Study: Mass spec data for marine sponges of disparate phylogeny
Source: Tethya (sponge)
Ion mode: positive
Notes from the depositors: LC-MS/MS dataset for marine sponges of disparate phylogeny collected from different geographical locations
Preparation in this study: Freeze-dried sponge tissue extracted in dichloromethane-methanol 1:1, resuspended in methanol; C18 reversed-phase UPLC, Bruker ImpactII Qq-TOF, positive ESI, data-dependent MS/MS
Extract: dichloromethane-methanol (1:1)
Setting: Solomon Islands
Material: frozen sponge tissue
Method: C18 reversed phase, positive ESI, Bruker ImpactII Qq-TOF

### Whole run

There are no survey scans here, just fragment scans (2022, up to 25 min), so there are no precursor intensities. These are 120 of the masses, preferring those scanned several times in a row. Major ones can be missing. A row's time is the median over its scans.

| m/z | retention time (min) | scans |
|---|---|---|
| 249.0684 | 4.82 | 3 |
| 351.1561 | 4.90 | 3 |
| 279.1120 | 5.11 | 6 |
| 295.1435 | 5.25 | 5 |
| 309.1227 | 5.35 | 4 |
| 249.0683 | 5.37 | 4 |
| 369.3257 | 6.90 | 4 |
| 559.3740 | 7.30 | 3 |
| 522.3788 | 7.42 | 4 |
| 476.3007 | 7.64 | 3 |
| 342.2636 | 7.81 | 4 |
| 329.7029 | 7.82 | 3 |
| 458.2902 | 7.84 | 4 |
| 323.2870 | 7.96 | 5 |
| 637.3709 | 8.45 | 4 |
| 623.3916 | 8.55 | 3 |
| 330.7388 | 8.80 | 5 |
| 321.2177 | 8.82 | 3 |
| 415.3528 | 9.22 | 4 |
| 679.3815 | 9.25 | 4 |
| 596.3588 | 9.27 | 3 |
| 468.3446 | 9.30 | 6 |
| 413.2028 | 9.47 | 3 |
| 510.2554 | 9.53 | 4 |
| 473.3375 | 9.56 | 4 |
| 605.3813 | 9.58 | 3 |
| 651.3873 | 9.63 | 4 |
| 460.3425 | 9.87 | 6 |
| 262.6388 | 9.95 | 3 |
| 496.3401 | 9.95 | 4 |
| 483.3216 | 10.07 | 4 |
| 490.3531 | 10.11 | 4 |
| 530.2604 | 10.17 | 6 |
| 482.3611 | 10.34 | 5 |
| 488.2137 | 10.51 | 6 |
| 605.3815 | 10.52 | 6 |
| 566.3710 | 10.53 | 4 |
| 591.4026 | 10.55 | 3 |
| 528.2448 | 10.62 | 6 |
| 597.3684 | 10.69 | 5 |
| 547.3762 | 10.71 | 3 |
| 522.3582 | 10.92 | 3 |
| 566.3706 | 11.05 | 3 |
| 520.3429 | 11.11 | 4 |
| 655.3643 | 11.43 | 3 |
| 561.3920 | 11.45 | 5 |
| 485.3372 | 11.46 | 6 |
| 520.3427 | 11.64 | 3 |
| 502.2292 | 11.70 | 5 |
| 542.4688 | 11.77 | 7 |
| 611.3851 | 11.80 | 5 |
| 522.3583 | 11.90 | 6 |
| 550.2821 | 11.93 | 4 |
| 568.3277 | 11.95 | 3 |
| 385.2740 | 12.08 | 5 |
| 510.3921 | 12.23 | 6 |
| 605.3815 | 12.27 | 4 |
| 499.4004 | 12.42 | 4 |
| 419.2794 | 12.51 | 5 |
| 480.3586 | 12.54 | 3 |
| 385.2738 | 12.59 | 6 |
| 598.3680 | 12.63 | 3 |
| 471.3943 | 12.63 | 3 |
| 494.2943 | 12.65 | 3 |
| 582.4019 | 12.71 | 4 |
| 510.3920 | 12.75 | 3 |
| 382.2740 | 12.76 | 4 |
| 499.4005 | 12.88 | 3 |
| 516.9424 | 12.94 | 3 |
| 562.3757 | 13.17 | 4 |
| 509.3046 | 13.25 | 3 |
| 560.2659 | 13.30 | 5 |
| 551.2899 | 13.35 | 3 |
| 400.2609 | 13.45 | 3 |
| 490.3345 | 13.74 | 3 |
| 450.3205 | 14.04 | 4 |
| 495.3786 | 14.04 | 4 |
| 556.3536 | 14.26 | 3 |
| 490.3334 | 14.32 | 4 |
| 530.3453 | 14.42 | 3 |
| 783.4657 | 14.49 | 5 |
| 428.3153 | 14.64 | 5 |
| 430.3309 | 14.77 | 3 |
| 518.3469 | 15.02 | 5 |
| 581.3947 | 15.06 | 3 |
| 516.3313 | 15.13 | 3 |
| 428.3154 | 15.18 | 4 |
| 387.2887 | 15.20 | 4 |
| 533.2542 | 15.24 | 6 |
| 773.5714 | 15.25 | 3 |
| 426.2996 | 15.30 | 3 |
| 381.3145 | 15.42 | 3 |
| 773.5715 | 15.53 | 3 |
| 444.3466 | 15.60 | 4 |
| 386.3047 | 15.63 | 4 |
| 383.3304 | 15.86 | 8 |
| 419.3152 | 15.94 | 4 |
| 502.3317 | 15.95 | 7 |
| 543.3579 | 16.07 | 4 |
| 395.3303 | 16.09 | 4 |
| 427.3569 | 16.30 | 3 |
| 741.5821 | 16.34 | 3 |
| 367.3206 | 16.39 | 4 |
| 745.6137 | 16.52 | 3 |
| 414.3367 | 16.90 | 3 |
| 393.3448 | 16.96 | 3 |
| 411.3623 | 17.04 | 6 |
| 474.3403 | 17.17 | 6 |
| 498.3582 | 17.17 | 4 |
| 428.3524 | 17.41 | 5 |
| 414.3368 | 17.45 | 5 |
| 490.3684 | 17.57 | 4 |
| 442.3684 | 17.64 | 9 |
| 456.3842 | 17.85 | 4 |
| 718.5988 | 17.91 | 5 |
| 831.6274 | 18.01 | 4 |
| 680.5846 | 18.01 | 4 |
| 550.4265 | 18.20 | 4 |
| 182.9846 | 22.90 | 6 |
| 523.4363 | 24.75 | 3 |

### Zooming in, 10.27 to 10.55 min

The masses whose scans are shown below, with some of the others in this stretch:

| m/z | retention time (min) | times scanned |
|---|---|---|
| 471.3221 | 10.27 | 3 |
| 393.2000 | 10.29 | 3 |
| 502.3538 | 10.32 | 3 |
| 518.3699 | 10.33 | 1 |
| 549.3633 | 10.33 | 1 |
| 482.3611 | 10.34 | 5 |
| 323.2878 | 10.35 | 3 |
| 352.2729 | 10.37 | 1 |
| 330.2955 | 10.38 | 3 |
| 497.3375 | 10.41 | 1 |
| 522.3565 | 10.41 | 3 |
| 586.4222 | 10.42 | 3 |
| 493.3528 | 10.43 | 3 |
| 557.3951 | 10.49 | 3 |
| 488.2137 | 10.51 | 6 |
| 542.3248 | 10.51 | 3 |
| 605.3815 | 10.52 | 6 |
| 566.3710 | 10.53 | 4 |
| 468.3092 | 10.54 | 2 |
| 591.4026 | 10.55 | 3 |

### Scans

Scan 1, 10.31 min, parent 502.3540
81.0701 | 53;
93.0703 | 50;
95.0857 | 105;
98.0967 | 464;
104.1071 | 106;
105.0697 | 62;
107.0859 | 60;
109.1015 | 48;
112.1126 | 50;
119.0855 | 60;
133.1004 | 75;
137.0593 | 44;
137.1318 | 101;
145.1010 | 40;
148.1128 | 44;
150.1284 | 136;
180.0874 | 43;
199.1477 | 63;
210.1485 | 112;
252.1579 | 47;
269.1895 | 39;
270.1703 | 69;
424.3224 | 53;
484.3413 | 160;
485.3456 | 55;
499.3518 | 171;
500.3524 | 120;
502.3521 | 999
Likely formula C30H47NO5 ([M+H]+, ion C30H48NO5+).
Peak assignments: 502.3521: C30H48NO5+ (precursor); 484.3413: C30H46NO4+ (H2O lost); 424.3224: C28H42NO2+ (C2H6O3 lost); 270.1703: C14H24NO4+; 269.1895: C19H25O+; 252.1579: C14H22NO3+; 210.1485: C12H20NO2+; 199.1477: C15H19+; 180.0874: C6H14NO5+; 150.1284: C10H16N+; 148.1128: C10H14N+; 145.1010: C11H13+; 137.0593: C8H9O2+; 119.0855: C9H11+; 112.1126: C7H14N+; 109.1015: C8H13+; 107.0859: C8H11+; 105.0697: C8H9+; 104.1071: C5H14NO+; 98.0967: C6H12N+; 95.0857: C7H11+; 93.0703: C7H9+; 81.0701: C6H9+

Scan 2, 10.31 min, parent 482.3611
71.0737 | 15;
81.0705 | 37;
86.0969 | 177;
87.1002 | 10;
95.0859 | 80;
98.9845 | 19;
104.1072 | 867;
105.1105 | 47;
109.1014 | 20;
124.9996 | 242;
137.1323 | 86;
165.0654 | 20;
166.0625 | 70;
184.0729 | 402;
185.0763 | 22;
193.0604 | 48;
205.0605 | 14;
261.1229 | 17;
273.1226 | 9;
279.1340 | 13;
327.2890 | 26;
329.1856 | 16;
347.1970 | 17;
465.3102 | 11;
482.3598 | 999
Lipid LPC O-16:0 (C24H52NO6P, [M+H]+), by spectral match. Branching and the place of the chain on the backbone are not determined.
Peak assignments: 482.3598: C24H53NO6P+ (precursor); 184.0729: C5H15NO4P+; 166.0625: C5H13NO3P+; 124.9996: C2H6O4P+; 104.1072: C5H14NO+; 98.9845: H4O4P+; 86.0969: C5H12N+

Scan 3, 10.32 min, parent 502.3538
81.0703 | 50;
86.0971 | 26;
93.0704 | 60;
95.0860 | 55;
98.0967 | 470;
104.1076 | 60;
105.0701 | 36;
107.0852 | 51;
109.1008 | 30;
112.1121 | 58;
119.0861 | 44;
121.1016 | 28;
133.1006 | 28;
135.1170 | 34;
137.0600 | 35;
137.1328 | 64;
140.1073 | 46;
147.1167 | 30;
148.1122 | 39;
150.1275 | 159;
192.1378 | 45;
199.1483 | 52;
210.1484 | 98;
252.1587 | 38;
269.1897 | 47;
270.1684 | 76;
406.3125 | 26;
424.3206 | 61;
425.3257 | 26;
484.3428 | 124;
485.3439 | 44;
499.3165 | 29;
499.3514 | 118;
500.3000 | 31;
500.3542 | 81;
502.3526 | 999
Likely formula C30H47NO5 ([M+H]+, ion C30H48NO5+).
Peak assignments: 502.3526: C30H48NO5+ (precursor); 484.3428: C30H46NO4+ (H2O lost); 424.3206: C28H42NO2+ (C2H6O3 lost); 406.3125: C28H40NO+; 270.1684: C14H24NO4+; 269.1897: C19H25O+; 252.1587: C14H22NO3+; 210.1484: C12H20NO2+; 199.1483: C15H19+; 192.1378: C12H18NO+; 150.1275: C10H16N+; 148.1122: C10H14N+; 147.1167: C11H15+; 140.1073: C8H14NO+; 137.0600: C8H9O2+; 119.0861: C9H11+; 112.1121: C7H14N+; 109.1008: C8H13+; 107.0852: C8H11+; 105.0701: C8H9+; 104.1076: C5H14NO+; 98.0967: C6H12N+; 95.0860: C7H11+; 93.0704: C7H9+; 86.0971: C5H12N+; 81.0703: C6H9+

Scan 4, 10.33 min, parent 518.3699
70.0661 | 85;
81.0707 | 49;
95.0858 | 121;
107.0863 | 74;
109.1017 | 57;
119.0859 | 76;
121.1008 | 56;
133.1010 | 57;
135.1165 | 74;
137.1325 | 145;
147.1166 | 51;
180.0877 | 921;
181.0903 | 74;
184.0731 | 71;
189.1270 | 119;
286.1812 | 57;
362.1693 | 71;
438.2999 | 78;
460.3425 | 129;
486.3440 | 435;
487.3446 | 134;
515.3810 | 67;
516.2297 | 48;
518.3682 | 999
Losses from the precursor: CH4O to 486.3440. Low-mass fragments fit 147.1166 C11H15+, 119.0859 C9H11+, 109.1017 C8H13+, 107.0863 C8H11+, 95.0858 C7H11+, 81.0707 C6H9+, 70.0661 C4H8N+.

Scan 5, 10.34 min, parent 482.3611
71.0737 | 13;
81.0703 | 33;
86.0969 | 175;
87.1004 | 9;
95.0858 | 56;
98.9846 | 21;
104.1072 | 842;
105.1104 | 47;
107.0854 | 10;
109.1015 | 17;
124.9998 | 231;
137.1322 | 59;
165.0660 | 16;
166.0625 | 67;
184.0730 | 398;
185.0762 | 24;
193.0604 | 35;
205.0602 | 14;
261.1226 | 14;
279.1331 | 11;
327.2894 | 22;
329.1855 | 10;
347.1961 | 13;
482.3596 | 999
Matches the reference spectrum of LPC O-16:0: C24H52NO6P, ion [M+H]+. Branching and the place of the chain on the backbone are not determined.
Peak assignments: 482.3596: C24H53NO6P+ (precursor); 184.0730: C5H15NO4P+; 166.0625: C5H13NO3P+; 124.9998: C2H6O4P+; 104.1072: C5H14NO+; 98.9846: H4O4P+; 86.0969: C5H12N+

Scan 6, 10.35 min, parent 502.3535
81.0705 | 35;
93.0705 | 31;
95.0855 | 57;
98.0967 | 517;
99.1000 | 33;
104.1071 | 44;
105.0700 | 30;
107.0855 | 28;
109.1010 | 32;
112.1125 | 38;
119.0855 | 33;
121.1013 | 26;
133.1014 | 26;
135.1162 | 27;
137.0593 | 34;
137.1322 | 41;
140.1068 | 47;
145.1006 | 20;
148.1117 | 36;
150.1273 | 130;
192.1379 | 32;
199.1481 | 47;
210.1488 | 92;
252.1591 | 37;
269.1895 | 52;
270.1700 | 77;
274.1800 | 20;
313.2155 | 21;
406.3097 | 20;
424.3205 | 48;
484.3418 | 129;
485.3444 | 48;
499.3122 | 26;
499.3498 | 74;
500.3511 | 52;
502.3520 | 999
Composition C30H48NO5+; not identified further.
Peak assignments: 502.3520: C30H48NO5+ (precursor); 484.3418: C30H46NO4+ (H2O lost); 424.3205: C28H42NO2+ (C2H6O3 lost); 313.2155: C21H29O2+; 270.1700: C14H24NO4+; 269.1895: C19H25O+; 252.1591: C14H22NO3+; 210.1488: C12H20NO2+; 199.1481: C15H19+; 192.1379: C12H18NO+; 150.1273: C10H16N+; 148.1117: C10H14N+; 140.1068: C8H14NO+; 137.0593: C8H9O2+; 119.0855: C9H11+; 112.1125: C7H14N+; 109.1010: C8H13+; 107.0855: C8H11+; 105.0700: C8H9+; 104.1071: C5H14NO+; 98.0967: C6H12N+; 95.0855: C7H11+; 93.0705: C7H9+; 81.0705: C6H9+

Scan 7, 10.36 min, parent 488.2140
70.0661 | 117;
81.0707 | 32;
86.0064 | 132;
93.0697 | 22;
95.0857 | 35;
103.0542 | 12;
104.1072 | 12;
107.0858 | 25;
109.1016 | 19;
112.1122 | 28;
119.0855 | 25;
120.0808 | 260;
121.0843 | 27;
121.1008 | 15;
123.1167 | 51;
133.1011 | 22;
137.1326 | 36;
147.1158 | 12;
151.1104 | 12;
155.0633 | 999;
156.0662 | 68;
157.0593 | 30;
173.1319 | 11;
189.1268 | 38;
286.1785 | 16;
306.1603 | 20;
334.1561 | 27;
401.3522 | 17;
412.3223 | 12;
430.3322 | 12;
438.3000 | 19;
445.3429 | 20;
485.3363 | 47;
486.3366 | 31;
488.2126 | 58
Likely formula C26H34ClN3O2S ([M+H]+, ion C26H35ClN3O2S+). Class: Carboxylic acids and derivatives.
Peak assignments: 488.2126: C26H35ClN3O2S+ (precursor); 120.0808: C8H10N+; 86.0064: C3H4NS+; 70.0661: C4H8N+

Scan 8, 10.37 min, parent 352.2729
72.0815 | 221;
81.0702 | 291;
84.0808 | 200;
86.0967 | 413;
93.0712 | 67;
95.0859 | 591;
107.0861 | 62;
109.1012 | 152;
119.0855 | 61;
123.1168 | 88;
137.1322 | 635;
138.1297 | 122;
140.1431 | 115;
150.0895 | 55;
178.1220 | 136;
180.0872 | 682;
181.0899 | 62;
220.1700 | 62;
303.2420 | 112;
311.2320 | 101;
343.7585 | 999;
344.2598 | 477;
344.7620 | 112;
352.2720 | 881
Low-mass fragments fit 140.1431 C9H18N+, 119.0855 C9H11+, 109.1012 C8H13+, 107.0861 C8H11+, 95.0859 C7H11+, 86.0967 C5H12N+, 84.0808 C5H10N+, 81.0702 C6H9+, 72.0815 C4H10N+.

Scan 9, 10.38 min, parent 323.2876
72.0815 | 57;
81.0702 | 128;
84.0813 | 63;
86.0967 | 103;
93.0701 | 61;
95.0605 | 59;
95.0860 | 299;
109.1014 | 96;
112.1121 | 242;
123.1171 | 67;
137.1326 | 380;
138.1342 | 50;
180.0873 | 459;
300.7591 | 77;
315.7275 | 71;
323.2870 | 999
Low-mass fragments fit 112.1121 C7H14N+, 109.1014 C8H13+, 95.0860 C7H11+, 95.0605 C5H7N2+, 93.0701 C7H9+, 86.0967 C5H12N+, 84.0813 C5H10N+, 81.0702 C6H9+, 72.0815 C4H10N+.

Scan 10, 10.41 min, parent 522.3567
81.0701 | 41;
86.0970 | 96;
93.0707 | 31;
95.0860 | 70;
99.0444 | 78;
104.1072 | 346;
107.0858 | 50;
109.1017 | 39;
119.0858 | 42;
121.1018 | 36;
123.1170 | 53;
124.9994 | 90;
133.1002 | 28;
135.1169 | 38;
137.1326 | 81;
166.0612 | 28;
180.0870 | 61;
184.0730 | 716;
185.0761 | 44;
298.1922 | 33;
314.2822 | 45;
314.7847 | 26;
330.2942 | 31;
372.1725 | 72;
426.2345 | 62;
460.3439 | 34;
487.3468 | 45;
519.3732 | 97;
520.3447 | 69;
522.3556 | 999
lysophosphatidylcholine; LPC 18:1; C26H52NO7P; [M+H]+. Double-bond position and branching are not determined.
Peak assignments: 522.3556: C26H53NO7P+ (precursor); 184.0730: C5H15NO4P+; 124.9994: C2H6O4P+; 119.0858: C9H11+; 109.1017: C8H13+; 107.0858: C8H11+; 104.1072: C5H14NO+; 99.0444: C5H7O2+; 95.0860: C7H11+; 93.0707: C7H9+; 86.0970: C5H12N+; 81.0701: C6H9+

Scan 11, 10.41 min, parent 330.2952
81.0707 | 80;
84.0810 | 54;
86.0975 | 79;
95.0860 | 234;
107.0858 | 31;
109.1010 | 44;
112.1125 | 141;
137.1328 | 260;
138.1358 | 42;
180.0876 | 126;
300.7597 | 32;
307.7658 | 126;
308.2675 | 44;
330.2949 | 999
Low-mass fragments fit 112.1125 C7H14N+, 109.1010 C8H13+, 107.0858 C8H11+, 95.0860 C7H11+, 86.0975 C5H12N+, 84.0810 C5H10N+, 81.0707 C6H9+.

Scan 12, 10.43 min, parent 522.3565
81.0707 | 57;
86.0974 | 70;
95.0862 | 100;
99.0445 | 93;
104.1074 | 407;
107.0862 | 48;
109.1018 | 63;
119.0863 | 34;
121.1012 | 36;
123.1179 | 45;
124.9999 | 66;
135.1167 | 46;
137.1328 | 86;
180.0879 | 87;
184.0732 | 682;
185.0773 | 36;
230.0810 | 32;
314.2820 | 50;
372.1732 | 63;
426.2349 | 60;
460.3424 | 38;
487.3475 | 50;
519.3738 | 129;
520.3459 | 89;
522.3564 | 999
Level 3: LPC 18:1 | C26H52NO7P | [M+H]+. Double-bond position and branching are not determined.
Peak assignments: 522.3564: C26H53NO7P+ (precursor); 184.0732: C5H15NO4P+; 124.9999: C2H6O4P+; 119.0863: C9H11+; 109.1018: C8H13+; 107.0862: C8H11+; 104.1074: C5H14NO+; 99.0445: C5H7O2+; 95.0862: C7H11+; 86.0974: C5H12N+; 81.0707: C6H9+

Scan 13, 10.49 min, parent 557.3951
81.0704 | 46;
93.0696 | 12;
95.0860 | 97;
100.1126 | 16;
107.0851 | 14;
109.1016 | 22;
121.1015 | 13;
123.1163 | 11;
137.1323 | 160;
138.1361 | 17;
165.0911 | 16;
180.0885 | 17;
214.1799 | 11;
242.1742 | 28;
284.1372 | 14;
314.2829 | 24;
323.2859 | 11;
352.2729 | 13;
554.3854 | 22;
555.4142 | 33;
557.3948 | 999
Low-mass fragments fit 109.1016 C8H13+, 107.0851 C8H11+, 100.1126 C6H14N+, 95.0860 C7H11+, 93.0696 C7H9+, 81.0704 C6H9+. Tentative formulas, best first: C33H53N2O5+, score 0.15.

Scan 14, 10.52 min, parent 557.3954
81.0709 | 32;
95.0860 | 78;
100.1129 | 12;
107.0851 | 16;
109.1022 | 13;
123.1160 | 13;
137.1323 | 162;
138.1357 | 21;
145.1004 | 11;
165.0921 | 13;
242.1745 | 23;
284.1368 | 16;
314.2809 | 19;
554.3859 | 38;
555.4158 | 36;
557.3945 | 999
Low-mass fragments fit 165.0921 C10H13O2+, 109.1022 C8H13+, 107.0851 C8H11+, 100.1129 C6H14N+, 95.0860 C7H11+, 81.0709 C6H9+. Tentative formulas, best first: C33H53N2O5+, score 0.14.

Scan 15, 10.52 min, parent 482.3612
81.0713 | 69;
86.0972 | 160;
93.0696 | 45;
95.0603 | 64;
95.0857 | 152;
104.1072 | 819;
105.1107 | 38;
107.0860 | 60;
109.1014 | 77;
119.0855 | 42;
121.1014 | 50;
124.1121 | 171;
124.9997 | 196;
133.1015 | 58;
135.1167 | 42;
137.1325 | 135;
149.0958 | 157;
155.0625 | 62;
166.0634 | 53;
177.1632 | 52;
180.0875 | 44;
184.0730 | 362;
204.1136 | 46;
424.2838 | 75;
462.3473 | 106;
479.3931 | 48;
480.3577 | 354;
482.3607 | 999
A weak lead: LPC O-16:0, C24H52NO6P, [M+H]+. This scan alone may not settle the call.
Peak assignments: 424.2838: C20H43NO6P+ (C4H10 lost); 184.0730: C5H15NO4P+; 177.1632: C13H21+; 166.0634: C5H13NO3P+; 149.0958: C10H13O+; 124.9997: C2H6O4P+; 124.1121: C8H14N+; 119.0855: C9H11+; 109.1014: C8H13+; 107.0860: C8H11+; 104.1072: C5H14NO+; 95.0857: C7H11+; 93.0696: C7H9+; 86.0972: C5H12N+

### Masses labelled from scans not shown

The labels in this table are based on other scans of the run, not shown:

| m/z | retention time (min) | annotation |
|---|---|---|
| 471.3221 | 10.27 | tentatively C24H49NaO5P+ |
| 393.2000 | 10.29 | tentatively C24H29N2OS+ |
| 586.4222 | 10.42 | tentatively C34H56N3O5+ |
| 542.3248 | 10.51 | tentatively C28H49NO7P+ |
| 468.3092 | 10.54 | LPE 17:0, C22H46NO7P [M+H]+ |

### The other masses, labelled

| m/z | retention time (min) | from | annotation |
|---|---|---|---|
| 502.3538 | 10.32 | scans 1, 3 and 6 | probably C30H47NO5 [M+H]+ |
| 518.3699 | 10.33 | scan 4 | unlabelled |
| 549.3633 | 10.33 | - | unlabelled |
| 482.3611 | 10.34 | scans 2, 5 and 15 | putatively LPC O-16:0, C24H52NO6P [M+H]+ |
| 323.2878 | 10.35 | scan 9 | unlabelled |
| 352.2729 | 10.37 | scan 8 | unlabelled |
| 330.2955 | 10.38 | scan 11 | unlabelled |
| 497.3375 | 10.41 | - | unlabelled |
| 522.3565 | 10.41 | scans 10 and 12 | LPC 18:1, C26H52NO7P [M+H]+ |
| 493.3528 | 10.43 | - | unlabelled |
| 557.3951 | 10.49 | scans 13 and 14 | unlabelled |
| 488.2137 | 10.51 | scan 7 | probably C26H34ClN3O2S [M+H]+ |
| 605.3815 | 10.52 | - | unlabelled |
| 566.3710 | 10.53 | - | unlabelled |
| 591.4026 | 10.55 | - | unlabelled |